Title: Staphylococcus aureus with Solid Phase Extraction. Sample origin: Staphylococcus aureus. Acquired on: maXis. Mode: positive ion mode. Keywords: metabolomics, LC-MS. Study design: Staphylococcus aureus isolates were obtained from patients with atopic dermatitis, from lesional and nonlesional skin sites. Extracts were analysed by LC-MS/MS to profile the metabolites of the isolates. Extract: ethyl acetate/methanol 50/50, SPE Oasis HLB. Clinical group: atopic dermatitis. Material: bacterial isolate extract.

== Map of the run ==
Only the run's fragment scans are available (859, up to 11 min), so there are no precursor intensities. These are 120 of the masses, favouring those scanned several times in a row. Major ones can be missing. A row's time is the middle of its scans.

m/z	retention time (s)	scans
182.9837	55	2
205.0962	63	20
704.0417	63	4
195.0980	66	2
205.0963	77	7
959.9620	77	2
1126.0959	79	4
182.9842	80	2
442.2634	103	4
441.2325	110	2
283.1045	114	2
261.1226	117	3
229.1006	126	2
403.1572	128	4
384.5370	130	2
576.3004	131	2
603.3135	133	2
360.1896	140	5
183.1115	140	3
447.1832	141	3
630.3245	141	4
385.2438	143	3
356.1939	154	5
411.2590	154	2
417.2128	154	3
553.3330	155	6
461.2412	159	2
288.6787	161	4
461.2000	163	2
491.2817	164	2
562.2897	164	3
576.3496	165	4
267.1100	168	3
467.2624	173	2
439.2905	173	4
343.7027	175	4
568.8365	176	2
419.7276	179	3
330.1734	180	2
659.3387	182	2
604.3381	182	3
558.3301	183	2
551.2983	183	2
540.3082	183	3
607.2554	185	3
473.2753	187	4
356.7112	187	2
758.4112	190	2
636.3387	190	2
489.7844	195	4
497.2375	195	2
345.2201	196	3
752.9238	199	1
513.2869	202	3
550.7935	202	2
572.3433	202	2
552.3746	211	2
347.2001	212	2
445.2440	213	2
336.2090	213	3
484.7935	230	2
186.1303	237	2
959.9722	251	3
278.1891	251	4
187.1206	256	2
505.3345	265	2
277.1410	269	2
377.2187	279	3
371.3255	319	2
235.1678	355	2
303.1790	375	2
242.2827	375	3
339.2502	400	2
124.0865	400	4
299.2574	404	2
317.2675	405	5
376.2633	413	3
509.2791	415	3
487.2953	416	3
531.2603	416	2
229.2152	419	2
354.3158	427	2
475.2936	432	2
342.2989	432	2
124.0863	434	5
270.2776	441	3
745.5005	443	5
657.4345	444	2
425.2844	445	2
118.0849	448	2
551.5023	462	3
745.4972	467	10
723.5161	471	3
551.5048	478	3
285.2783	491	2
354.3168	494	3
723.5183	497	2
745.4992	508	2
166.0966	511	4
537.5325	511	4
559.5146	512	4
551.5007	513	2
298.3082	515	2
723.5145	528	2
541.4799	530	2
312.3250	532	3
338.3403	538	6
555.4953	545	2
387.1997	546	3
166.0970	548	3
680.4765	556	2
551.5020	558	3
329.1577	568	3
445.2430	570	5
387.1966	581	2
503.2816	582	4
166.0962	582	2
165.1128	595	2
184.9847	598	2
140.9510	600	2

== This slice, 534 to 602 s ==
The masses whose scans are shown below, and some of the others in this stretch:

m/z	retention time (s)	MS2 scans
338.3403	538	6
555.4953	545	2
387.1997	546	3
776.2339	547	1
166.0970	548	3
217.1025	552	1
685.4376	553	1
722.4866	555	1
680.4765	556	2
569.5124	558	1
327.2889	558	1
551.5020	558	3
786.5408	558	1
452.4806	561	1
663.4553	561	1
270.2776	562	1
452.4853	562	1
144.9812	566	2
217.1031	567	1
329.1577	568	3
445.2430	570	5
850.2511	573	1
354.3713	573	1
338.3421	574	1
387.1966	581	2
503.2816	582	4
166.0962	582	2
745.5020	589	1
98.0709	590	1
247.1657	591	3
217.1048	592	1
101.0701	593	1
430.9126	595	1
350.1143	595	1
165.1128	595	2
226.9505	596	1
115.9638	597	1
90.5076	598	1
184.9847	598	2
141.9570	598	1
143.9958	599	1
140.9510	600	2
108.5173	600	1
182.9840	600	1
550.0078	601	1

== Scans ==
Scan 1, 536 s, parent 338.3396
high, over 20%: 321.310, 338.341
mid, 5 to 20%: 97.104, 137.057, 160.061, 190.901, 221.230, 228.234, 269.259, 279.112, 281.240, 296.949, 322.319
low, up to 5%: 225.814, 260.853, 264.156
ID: Best ion formula, uncertain: C22H44NO+. A better scan would help confirm this.

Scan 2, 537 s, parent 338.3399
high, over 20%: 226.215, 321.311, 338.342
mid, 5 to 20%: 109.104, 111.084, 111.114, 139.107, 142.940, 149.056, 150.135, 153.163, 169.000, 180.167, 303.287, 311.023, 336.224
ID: Precursor loses NH3 to 321.311. Best ion formula, uncertain: C22H44NO+.

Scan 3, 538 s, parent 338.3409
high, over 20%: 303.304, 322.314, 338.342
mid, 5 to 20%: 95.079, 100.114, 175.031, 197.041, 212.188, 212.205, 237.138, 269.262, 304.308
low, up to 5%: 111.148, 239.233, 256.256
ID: Precursor loses H2O + NH3 to 303.304. Best ion formula, uncertain: C22H44NO+. A better scan would help confirm this.

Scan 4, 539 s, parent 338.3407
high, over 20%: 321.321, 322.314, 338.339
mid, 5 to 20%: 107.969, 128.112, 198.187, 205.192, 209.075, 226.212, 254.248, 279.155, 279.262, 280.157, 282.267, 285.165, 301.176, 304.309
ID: Best ion formula, uncertain: C22H44NO+. A better scan would help confirm this. Much of the strong signal is not assigned to this ion.

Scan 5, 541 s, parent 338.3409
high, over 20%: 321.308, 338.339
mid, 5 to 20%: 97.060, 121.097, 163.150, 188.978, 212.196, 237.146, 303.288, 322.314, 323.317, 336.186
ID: Best ion formula, uncertain: C22H44NO+.

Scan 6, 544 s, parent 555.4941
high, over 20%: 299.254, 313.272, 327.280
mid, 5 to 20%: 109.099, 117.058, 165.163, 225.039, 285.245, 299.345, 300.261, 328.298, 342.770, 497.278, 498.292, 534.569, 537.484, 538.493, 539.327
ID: Precursor loses H2O to 537.484. Best ion formula, uncertain: C34H67O5+.

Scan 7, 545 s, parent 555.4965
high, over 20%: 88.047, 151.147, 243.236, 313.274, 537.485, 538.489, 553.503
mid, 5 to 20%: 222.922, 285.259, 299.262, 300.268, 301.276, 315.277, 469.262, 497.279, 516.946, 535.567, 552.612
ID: Precursor loses H2O to 537.485. Best ion formula, uncertain: C34H67O5+.

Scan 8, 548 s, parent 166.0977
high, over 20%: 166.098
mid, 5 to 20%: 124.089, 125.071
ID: The ion is C8H12N3O+.

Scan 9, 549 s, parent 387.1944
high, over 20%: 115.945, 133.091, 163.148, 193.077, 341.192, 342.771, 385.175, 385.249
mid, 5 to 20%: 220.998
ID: Precursor loses CH2O2 to 341.192. Fragments with one fitting formula: 163.148 C12H19+. Ranked ion formulas (unconfirmed): C18H31N2O5S+ 0.19.

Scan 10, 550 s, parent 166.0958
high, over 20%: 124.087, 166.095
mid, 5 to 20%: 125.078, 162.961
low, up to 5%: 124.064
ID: C8H12N3O+; most likely C8H11N3O as [M+H]+. No structure assigned. A better scan would help confirm this.
Structure candidates for C8H11N3O [M+H]+, most likely first: 0.28 N-(4,6-dimethylpyrimidin-2-yl)acetamide, CC(=O)Nc1nc(C)cc(C)n1; 0.04 N-(2,4-diaminophenyl)acetamide, CC(=O)Nc1ccc(N)cc1N; 0.68 something else

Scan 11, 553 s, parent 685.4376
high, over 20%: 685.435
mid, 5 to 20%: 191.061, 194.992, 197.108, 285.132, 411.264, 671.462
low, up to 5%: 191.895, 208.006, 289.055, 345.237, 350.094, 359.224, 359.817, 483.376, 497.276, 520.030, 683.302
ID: Best ion formula, uncertain: C42H63NaO4P+. This ion alone may not settle the call.

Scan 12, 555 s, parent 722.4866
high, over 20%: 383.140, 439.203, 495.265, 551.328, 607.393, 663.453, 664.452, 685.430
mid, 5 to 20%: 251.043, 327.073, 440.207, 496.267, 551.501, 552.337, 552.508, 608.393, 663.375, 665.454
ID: Best ion formula, uncertain: C44H69NO5P+.

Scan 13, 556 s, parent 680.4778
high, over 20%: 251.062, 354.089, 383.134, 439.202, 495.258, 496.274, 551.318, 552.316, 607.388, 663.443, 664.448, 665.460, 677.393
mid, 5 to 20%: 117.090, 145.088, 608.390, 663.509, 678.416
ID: Best ion formula, uncertain: C42H67NO4P+.

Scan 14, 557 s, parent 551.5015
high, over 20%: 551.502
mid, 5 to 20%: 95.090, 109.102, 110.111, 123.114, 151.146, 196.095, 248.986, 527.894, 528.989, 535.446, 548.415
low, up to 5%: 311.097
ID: Best ion formula, uncertain: C35H67O4+.

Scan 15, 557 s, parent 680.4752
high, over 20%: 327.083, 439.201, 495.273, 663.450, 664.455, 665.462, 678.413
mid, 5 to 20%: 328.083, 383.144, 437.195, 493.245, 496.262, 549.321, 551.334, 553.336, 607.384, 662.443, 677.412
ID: Precursor loses NH3 to 663.450. Tentatively Tris(2,4-di-tert-butylphenyl)phosphate, CC(C)(C)c1ccc(OP(=O)(Oc2ccc(C(C)(C)C)cc2C(C)(C)C)Oc2ccc(C(C)(C)C)cc2C(C)(C)C)c(C(C)(C)C)c1 (C42H63O4P, [M+NH4]+). A better scan would help confirm this.
Structure candidates for C42H63O4P [M+NH4]+, most likely first: 0.59 Tris(2,4-di-tert-butylphenyl)phosphate, CC(C)(C)c1ccc(OP(=O)(Oc2ccc(C(C)(C)C)cc2C(C)(C)C)Oc2ccc(C(C)(C)C)cc2C(C)(C)C)c(C(C)(C)C)c1; 0.41 something else

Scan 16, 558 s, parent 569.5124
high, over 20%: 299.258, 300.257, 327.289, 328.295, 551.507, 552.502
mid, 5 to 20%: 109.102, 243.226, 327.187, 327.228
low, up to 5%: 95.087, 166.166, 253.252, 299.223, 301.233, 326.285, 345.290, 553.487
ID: Best ion formula, uncertain: C35H69O5+.

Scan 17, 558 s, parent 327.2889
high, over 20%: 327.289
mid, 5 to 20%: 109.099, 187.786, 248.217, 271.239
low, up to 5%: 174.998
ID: Best ion formula, uncertain: C20H39O3+. May be an in-source fragment.

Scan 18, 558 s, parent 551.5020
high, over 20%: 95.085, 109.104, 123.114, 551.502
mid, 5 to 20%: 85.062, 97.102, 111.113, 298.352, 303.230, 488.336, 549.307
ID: Best ion formula, uncertain: C35H67O4+. This ion alone may not settle the call.

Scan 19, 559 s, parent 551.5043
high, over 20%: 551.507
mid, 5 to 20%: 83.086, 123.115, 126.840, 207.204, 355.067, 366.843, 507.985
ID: Best ion formula, uncertain: C35H67O4+. This ion alone may not settle the call.

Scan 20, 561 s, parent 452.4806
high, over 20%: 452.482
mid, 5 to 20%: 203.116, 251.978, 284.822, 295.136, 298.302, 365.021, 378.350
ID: Best ion formula, uncertain: C30H62NO+. A better scan would help confirm this.

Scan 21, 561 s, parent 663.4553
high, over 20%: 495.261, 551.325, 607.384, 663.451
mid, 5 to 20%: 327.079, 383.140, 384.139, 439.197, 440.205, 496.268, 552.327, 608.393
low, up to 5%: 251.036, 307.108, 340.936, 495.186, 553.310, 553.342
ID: Tentatively Tris(2,4-di-tert-butylphenyl)phosphate, CC(C)(C)c1ccc(OP(=O)(Oc2ccc(C(C)(C)C)cc2C(C)(C)C)Oc2ccc(C(C)(C)C)cc2C(C)(C)C)c(C(C)(C)C)c1 or a related isomer (C42H63O4P, [M+H]+). Likely class: Organic phosphoric acids and derivatives.
Structure candidates for C42H63O4P [M+H]+, most likely first: 0.32 Tris(2,4-di-tert-butylphenyl)phosphate, CC(C)(C)c1ccc(OP(=O)(Oc2ccc(C(C)(C)C)cc2C(C)(C)C)Oc2ccc(C(C)(C)C)cc2C(C)(C)C)c(C(C)(C)C)c1; 0.68 something else

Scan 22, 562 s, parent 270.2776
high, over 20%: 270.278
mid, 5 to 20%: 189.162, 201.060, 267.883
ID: Best ion formula, uncertain: C17H36NO+. A better scan would help confirm this.

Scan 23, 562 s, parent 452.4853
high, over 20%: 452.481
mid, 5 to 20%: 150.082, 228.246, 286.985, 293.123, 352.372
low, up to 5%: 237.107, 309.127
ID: Best ion formula, uncertain: C30H62NO+. A better scan would help confirm this.

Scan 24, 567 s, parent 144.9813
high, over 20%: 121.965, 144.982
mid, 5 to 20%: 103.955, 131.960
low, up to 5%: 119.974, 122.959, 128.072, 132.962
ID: Reads as inorganic or metal-containing ion.

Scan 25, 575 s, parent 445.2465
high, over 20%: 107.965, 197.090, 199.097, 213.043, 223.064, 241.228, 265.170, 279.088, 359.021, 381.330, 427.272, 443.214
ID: Ranked ion formulas (unconfirmed): C28H33N2O3+ 0.27.

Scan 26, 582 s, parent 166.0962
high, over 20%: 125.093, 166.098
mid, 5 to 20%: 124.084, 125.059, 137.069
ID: C8H12N3O+; most likely C8H11N3O as [M+H]+. No structure assigned. A better scan would help confirm this.

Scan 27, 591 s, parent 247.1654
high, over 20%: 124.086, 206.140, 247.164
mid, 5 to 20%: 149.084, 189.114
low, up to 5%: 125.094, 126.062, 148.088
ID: Best ion formula, uncertain: C12H19N6+. A better scan would help confirm this.

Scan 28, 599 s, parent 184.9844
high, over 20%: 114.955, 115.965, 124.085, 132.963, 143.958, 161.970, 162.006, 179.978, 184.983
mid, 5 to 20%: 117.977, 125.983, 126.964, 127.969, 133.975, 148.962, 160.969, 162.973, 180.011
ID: Reads as inorganic or metal-containing ion. A better scan would help confirm this.

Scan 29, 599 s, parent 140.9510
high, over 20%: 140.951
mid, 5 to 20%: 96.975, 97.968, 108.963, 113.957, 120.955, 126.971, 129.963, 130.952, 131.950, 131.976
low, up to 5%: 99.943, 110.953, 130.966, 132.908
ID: Reads as inorganic or metal-containing ion. A better scan would help confirm this.

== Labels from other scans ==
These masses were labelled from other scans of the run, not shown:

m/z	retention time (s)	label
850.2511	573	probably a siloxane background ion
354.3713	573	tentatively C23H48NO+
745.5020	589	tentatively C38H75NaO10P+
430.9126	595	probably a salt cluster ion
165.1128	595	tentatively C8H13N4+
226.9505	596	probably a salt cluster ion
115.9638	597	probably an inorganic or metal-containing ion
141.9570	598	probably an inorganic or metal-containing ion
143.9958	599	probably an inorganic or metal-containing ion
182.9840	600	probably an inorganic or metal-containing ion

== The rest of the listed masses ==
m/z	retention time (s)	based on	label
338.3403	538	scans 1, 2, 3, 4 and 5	tentatively C22H44NO+
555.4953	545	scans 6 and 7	tentatively C34H67O5+
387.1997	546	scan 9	unknown
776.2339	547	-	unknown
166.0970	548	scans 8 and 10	probably C8H11N3O [M+H]+
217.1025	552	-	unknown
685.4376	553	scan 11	tentatively C42H63NaO4P+
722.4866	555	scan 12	tentatively C44H69NO5P+
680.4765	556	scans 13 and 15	tentatively Tris(2,4-di-tert-butylphenyl)phosphate, C42H63O4P [M+NH4]+, usually a lab contaminant
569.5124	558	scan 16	tentatively C35H69O5+
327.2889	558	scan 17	tentatively C20H39O3+
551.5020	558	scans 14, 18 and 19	tentatively C35H67O4+
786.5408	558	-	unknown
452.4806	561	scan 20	tentatively C30H62NO+
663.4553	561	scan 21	tentatively Tris(2,4-di-tert-butylphenyl)phosphate or an isomer, C42H63O4P [M+H]+, usually a lab contaminant
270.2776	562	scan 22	tentatively C17H36NO+
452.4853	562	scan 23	tentatively C30H62NO+
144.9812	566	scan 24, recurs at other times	probably an inorganic or metal-containing ion (perhaps background, or a peak's tail)
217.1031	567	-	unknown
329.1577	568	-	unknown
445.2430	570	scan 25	unknown
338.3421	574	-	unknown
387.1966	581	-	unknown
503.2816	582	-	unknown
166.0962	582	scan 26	probably C8H11N3O [M+H]+
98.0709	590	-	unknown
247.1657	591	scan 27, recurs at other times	tentatively C12H19N6+ (perhaps background, or a peak's tail)
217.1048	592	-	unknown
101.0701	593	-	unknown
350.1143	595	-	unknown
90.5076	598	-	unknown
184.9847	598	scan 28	probably an inorganic or metal-containing ion
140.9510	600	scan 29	probably an inorganic or metal-containing ion
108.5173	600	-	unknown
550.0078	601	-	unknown